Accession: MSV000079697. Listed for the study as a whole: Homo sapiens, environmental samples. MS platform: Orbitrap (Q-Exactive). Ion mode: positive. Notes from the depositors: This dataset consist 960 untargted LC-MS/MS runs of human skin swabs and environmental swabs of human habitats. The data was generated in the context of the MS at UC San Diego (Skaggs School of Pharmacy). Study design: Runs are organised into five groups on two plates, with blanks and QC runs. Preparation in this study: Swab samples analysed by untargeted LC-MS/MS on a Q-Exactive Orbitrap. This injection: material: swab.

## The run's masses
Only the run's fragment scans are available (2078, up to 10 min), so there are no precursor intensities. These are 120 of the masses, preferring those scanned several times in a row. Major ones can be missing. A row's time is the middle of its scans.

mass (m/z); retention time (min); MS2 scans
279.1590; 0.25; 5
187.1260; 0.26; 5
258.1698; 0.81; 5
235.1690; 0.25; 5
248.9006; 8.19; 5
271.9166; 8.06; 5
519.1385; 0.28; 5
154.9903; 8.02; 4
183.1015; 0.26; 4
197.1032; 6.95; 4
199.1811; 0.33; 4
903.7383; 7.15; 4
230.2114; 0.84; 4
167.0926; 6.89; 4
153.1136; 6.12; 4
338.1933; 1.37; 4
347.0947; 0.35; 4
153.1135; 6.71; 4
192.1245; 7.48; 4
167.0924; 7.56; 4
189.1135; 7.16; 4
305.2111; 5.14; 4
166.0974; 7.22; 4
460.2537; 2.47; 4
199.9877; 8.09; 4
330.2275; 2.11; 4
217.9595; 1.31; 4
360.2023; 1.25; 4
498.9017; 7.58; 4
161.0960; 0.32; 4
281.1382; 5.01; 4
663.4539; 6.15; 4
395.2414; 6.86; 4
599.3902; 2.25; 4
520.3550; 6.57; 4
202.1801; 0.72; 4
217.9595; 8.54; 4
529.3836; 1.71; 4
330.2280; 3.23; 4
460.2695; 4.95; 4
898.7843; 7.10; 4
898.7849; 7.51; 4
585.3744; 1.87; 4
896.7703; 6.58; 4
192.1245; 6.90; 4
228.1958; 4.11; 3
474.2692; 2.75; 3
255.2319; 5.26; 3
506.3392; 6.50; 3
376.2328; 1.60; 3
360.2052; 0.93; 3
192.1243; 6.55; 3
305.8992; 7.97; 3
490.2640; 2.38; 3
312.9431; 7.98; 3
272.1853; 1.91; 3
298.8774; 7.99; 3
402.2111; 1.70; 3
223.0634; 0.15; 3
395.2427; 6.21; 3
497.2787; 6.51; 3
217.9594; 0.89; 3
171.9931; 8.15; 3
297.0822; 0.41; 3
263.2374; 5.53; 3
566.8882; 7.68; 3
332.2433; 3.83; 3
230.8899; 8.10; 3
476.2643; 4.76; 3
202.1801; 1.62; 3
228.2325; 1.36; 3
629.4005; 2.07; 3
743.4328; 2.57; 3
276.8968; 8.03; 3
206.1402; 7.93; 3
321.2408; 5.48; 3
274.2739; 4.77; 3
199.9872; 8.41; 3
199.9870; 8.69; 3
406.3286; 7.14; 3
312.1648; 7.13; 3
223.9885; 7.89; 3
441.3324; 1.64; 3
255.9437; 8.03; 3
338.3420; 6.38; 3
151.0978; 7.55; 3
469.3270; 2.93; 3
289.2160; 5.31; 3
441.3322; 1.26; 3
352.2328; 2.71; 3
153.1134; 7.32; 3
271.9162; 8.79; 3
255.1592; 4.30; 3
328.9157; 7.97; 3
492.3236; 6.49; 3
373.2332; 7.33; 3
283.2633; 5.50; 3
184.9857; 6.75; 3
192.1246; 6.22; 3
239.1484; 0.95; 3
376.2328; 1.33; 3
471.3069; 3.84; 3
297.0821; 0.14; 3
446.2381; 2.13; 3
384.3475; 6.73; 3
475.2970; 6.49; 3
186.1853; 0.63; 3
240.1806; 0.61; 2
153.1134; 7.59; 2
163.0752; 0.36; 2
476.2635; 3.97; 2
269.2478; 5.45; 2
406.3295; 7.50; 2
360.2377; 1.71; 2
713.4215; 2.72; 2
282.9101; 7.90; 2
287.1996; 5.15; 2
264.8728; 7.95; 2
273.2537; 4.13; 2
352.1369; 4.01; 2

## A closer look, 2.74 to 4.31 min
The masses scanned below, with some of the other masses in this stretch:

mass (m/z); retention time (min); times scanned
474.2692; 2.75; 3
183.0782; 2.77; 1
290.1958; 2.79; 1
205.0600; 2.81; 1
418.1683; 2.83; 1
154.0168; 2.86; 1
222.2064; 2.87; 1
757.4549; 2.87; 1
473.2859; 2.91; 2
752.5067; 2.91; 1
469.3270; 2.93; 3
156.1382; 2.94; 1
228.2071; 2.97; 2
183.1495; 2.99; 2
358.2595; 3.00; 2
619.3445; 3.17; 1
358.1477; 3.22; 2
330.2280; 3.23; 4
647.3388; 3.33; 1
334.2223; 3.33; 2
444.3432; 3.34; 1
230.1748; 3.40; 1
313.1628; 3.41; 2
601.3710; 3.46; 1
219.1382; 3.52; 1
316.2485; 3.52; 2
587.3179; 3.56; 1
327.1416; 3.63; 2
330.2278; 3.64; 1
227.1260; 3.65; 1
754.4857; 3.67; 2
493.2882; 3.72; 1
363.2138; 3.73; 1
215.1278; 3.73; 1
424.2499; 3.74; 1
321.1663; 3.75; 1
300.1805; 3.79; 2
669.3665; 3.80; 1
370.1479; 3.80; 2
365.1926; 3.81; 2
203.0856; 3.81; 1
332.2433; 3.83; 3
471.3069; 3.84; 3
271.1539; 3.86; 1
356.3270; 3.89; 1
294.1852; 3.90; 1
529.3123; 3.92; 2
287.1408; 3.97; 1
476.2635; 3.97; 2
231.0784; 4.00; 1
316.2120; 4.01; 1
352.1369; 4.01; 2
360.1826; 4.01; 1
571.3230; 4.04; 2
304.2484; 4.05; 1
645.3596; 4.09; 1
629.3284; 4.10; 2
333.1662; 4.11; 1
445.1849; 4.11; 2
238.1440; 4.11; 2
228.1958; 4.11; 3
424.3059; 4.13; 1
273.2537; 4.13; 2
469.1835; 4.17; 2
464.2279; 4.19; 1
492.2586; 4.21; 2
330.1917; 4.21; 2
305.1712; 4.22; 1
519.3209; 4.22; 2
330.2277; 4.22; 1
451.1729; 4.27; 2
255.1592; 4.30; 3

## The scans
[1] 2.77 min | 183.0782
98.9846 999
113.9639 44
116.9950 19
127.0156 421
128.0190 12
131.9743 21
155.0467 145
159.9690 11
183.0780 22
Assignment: [M+H]+ of C6H15O4P; probably Triethyl phosphate, CCOP(=O)(OCC)OCC or a near isomer. (p = 0.76). Class: Organic phosphoric acids and derivatives.
Chance of each structure for C6H15O4P [M+H]+:
- Triethyl phosphate, CCOP(=O)(OCC)OCC (0.49)
- other (0.51)
Assigned peaks:
- 98.9846 H4O4P+ loss of C6H12
- 127.0156 C2H8O4P+ loss of C4H8
- 155.0467 C4H12O4P+ loss of C2H4
- 183.0780 C6H16O4P+ (precursor)

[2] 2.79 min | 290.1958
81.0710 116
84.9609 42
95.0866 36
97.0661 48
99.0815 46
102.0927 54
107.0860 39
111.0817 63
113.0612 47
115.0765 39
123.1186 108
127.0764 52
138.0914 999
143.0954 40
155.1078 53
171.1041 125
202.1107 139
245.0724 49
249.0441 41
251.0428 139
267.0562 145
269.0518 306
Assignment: Ion C14H28NO5+, likely [M+H]+ of C14H27NO5; structure open. This scan alone may not settle the call. (p = 0.85).
Assigned peaks:
- 81.0710 C6H9+
- 99.0815 C6H11O+ loss of C8H17NO4
- 102.0927 C5H12NO+ loss of C9H16O4
- 111.0817 C7H11O+ loss of C7H17NO4
- 127.0764 C7H11O2+ loss of C7H17NO3
- 138.0914 C8H12NO+
- 155.1078 C9H15O2+ loss of C5H13NO3
- 171.1041 C12H13N+•

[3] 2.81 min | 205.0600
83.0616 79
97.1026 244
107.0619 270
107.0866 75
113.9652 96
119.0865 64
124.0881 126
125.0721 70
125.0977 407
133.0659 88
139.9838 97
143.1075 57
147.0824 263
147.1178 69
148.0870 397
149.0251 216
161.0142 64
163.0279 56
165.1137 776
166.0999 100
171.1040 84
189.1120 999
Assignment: Comes out with scan 1, and together they fit one molecule, C6H15O4P, as [M+H]+ there and [M+Na]+ here. The ion is then C6H15NaO4P+.

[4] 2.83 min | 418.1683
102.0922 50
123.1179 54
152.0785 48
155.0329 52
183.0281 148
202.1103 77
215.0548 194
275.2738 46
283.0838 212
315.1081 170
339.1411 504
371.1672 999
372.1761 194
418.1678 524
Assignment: By mass alone: 102.0922 C5H12NO+. No formula scored well. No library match.

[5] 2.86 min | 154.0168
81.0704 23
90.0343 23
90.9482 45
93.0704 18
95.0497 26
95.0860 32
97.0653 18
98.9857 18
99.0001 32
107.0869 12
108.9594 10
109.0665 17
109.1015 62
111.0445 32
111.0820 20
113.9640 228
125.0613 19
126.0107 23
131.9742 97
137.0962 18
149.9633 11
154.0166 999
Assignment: Ion C6H5ClN3+, likely [M+H]+ of C6H4ClN3; structure open.

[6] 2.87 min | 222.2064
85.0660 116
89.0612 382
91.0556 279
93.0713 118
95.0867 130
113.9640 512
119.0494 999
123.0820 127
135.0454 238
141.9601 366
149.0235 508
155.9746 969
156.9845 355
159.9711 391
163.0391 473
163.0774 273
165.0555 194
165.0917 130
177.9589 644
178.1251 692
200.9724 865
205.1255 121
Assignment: No formula scored well. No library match.

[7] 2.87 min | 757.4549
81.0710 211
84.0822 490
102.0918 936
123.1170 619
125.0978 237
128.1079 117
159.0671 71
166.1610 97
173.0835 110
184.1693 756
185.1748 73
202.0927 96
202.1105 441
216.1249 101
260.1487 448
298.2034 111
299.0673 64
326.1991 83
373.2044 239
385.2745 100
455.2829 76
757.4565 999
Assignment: By mass alone: 128.1079 C7H14NO+, 102.0918 C5H12NO+, 81.0710 C6H9+. No formula scored well. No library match.

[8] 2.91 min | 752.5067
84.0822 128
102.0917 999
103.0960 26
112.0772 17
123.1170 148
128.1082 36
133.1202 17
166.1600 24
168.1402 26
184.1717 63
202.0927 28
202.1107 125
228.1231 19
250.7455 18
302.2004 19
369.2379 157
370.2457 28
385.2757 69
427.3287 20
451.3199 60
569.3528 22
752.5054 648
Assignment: By mass alone: 102.0917 C5H12NO+. No formula scored well. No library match.

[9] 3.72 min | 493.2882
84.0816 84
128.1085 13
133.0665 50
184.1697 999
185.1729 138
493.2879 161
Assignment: Tentative composition C24H42N2NaO7+. This scan alone may not settle the call. (p = 0.69).
Assigned peaks:
- 84.0816 C5H10N+
- 184.1697 C11H22NO+
- 493.2879 C24H42N2NaO7+ (precursor)

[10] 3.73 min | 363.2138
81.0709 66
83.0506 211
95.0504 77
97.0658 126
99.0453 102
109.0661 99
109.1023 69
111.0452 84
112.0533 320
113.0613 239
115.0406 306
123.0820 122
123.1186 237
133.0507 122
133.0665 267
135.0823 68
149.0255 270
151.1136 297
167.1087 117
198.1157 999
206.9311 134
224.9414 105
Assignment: Tentative composition C19H32NaO5+. Another ion of the same compound would help confirm this. Much of the strong signal is not assigned to this ion.

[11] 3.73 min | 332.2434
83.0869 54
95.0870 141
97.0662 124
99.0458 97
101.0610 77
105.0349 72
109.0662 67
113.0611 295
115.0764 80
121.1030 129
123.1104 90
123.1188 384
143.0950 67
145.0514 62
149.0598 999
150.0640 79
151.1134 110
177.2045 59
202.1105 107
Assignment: Tentative composition C17H34NO5+. (p = 0.53).
Assigned peaks:
- 101.0610 C5H9O2+
- 113.0611 C6H9O2+
- 115.0764 C6H11O2+
- 149.0598 C9H9O2+

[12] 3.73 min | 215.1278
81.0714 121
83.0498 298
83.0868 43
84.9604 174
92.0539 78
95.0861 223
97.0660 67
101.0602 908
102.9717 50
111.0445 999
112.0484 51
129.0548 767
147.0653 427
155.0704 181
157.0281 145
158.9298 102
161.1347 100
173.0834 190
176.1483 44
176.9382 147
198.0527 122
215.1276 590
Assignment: Ion C11H19O4+, likely [M+H]+ of C11H18O4; structure open. (p = 0.76).
Assigned peaks:
- 83.0498 C5H7O+ loss of C6H12O3
- 83.0868 C6H11+ loss of C5H8O4
- 95.0861 C7H11+ loss of C4H8O4
- 97.0660 C6H9O+ loss of C5H10O3
- 101.0602 C5H9O2+ loss of C6H10O2
- 111.0445 C6H7O2+ loss of C5H12O2
- 129.0548 C6H9O3+ loss of C5H10O
- 147.0653 C6H11O4+ loss of C5H8
- 155.0704 C8H11O3+ loss of C3H8O
- 215.1276 C11H19O4+ (precursor)

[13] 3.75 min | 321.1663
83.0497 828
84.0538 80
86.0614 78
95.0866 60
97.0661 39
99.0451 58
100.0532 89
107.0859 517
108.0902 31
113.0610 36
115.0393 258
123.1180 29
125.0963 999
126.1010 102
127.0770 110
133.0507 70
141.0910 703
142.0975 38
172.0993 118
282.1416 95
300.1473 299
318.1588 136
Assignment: Tentative composition C13H25N2O7+. Another ion of the same compound would help confirm this. (p = 0.72).
Assigned peaks:
- 83.0497 C5H7O+
- 95.0866 C7H11+
- 99.0451 C5H7O2+
- 107.0859 C8H11+
- 115.0393 C5H7O3+
- 125.0963 C8H13O+ loss of C5H12N2O6
- 133.0507 C5H9O4+ loss of C8H16N2O3
- 141.0910 C8H13O2+ loss of C5H12N2O5
- 172.0993 C11H12N2+•

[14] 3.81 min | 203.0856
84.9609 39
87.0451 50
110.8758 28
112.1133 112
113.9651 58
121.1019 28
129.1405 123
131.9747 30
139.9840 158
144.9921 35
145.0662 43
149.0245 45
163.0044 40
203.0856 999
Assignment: Likely inorganic or metal-containing ion. This scan alone may not settle the call. (p = 0.78)

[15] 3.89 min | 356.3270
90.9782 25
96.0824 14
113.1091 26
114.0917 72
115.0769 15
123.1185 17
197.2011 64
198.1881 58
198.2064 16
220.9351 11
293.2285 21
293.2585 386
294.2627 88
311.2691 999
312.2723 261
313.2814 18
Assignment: Losses from the precursor: C2H7N to 311.2691. By mass alone: 114.0917 C6H12NO+. Candidate ion formulas, none certain: C20H42N3O2+, score 0.40. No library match.

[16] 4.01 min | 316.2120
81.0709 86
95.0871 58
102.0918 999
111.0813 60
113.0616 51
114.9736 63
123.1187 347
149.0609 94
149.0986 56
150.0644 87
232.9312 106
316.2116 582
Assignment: Tentative composition C16H30NO5+. This scan alone may not settle the call. (p = 0.78).
Assigned peaks:
- 81.0709 C6H9+
- 102.0918 C5H12NO+
- 111.0813 C7H11O+
- 149.0609 C9H9O2+
- 316.2116 C16H30NO5+ (precursor)

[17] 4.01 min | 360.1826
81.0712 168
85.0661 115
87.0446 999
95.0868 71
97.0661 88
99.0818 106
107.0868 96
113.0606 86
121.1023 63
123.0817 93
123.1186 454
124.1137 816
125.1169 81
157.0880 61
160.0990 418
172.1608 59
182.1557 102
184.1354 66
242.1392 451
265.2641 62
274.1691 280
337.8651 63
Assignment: Tentative composition C20H26NO5+. This scan alone may not settle the call.

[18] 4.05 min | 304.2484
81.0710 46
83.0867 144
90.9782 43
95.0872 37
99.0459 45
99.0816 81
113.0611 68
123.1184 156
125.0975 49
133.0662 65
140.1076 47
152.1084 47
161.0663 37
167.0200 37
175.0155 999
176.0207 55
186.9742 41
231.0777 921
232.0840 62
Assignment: Tentative composition C16H34NO4+. This scan alone may not settle the call. Much of the strong signal is not assigned to this ion.

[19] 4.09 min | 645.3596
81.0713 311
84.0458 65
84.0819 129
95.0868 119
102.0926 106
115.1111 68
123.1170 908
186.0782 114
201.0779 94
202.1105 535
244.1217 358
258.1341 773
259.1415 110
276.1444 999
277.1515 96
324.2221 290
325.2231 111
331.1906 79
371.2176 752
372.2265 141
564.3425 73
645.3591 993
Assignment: By mass alone: 102.0926 C5H12NO+, 84.0819 C5H10N+. No formula scored well. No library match.

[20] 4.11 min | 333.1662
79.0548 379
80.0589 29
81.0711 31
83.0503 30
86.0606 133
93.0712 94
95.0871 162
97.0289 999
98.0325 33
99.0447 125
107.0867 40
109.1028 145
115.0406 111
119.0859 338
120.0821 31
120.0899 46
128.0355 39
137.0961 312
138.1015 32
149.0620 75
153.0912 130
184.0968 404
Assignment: By mass alone: 119.0859 C9H11+, 99.0447 C5H7O2+, 97.0289 C5H5O2+, 86.0606 C4H8NO+, 79.0548 C6H7+. Candidate ion formulas, none certain: C14H25N2O7+, score 0.36. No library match.

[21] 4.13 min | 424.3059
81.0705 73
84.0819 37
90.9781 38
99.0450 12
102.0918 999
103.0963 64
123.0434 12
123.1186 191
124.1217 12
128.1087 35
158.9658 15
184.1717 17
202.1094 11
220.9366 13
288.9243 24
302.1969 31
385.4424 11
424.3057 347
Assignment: By mass alone: 102.0918 C5H12NO+, 81.0705 C6H9+. Candidate ion formulas, none certain: C24H42NO5+, score 0.61. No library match.

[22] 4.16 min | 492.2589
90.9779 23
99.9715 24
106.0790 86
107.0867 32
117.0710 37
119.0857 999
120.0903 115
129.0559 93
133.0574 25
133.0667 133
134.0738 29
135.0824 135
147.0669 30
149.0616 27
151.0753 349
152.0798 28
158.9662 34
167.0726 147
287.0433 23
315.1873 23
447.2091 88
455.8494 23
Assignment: By mass alone: 129.0559 C6H9O3+, 119.0857 C9H11+. No formula scored well. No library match.

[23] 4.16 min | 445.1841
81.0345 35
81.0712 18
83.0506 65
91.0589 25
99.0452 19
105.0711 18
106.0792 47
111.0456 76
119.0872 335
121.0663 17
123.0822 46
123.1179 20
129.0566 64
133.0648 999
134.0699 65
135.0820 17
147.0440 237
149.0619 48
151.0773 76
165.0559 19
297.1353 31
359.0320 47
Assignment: Tentative composition C24H29O8+. This scan alone may not settle the call. (p = 0.52).
Assigned peaks:
- 133.0648 C9H9O+
- 147.0440 C9H7O2+

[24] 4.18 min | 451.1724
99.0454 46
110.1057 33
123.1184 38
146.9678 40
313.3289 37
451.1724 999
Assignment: Tentative composition C24H28NaO7+. This scan alone may not settle the call.

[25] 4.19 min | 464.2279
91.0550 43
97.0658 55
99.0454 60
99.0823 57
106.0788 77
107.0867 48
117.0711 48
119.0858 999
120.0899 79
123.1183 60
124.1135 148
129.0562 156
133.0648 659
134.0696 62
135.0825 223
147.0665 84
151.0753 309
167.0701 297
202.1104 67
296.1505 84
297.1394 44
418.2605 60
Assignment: Ion C24H34NO8+, likely [M+NH4]+ of C24H30O8; structure open. (p = 0.86).
Assigned peaks:
- 91.0550 C7H7+
- 97.0658 C6H9O+
- 107.0867 C8H11+
- 117.0711 C9H9+
- 119.0858 C9H11+
- 133.0648 C9H9O+
- 147.0665 C6H11O4+
- 151.0753 C9H11O2+
- 167.0701 C9H11O3+
- 296.1505 C15H22NO5+ loss of C9H12O3

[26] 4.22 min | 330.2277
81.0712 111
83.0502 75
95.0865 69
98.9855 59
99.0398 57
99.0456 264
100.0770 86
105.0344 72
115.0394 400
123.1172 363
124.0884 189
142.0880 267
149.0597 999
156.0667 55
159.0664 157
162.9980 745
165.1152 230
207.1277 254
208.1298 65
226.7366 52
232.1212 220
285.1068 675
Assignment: The ion is C17H32NO5+. This scan alone may not settle the call.

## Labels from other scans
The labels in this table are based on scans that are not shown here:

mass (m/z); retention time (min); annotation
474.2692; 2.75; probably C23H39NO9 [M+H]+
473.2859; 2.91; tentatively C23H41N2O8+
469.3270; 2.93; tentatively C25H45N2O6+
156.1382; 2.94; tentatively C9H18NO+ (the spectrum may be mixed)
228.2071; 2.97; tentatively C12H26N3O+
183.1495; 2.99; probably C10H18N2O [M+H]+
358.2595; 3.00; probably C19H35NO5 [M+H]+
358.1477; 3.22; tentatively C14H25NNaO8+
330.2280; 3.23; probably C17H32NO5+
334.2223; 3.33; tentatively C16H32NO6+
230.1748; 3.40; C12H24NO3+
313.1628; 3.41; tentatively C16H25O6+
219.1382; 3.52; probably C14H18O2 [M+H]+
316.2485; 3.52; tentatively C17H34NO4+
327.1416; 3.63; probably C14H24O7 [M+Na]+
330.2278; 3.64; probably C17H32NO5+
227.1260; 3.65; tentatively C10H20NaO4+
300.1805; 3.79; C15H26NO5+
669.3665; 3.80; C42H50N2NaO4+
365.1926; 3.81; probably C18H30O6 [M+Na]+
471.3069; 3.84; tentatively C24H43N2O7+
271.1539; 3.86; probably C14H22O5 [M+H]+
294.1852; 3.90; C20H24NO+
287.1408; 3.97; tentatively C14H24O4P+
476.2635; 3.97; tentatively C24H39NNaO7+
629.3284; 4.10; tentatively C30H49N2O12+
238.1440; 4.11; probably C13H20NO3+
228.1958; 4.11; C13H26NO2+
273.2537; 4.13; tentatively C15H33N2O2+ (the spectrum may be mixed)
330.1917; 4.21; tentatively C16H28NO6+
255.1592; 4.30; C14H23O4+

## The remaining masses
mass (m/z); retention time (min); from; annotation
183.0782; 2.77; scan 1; likely Triethyl phosphate or an isomer, C6H15O4P [M+H]+, usually a lab contaminant
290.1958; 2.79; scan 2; probably C14H27NO5 [M+H]+
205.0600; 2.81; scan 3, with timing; probably [M+Na]+ of the molecule that gives 183.0782 (likely Triethyl phosphate or an isomer), usually a lab contaminant
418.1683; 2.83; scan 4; unknown
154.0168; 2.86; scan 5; probably C6H4ClN3 [M+H]+
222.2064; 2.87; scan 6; unknown
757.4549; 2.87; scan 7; unknown
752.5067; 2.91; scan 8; unknown
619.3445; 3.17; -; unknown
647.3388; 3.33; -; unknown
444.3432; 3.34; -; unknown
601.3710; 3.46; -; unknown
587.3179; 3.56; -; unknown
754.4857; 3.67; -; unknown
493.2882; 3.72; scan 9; tentatively C24H42N2NaO7+
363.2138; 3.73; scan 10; tentatively C19H32NaO5+ (the spectrum may be mixed)
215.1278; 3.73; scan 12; probably C11H18O4 [M+H]+
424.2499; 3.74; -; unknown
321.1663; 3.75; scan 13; tentatively C13H25N2O7+
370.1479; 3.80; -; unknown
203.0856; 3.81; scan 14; probably an inorganic or metal-containing ion
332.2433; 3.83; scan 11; tentatively C17H34NO5+
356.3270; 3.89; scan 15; unknown
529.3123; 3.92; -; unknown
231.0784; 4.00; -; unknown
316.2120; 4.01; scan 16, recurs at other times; tentatively C16H30NO5+ (perhaps background, or a peak's tail)
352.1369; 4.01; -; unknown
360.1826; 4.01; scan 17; tentatively C20H26NO5+
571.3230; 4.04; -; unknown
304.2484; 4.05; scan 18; tentatively C16H34NO4+ (the spectrum may be mixed)
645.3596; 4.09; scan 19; unknown
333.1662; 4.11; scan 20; unknown
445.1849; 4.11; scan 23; tentatively C24H29O8+
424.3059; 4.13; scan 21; unknown
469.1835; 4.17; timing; probably [M+Na]+ of the molecule that gives 464.2279 (C24H30O8)
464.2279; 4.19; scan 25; probably C24H30O8 [M+NH4]+
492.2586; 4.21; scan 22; unknown
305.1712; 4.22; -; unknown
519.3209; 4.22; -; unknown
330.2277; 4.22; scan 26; probably C17H32NO5+
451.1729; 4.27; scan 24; tentatively C24H28NaO7+

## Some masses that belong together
- At 2.77 min, 2 masses probably come from one molecule, likely Triethyl phosphate or an isomer (C6H15O4P), usually a lab contaminant: 183.0782 [M+H]+ and 205.0600 [M+Na]+.
- At 4.19 min, 2 masses probably come from one molecule, C24H30O8: 464.2279 [M+NH4]+ and 469.1835 [M+Na]+.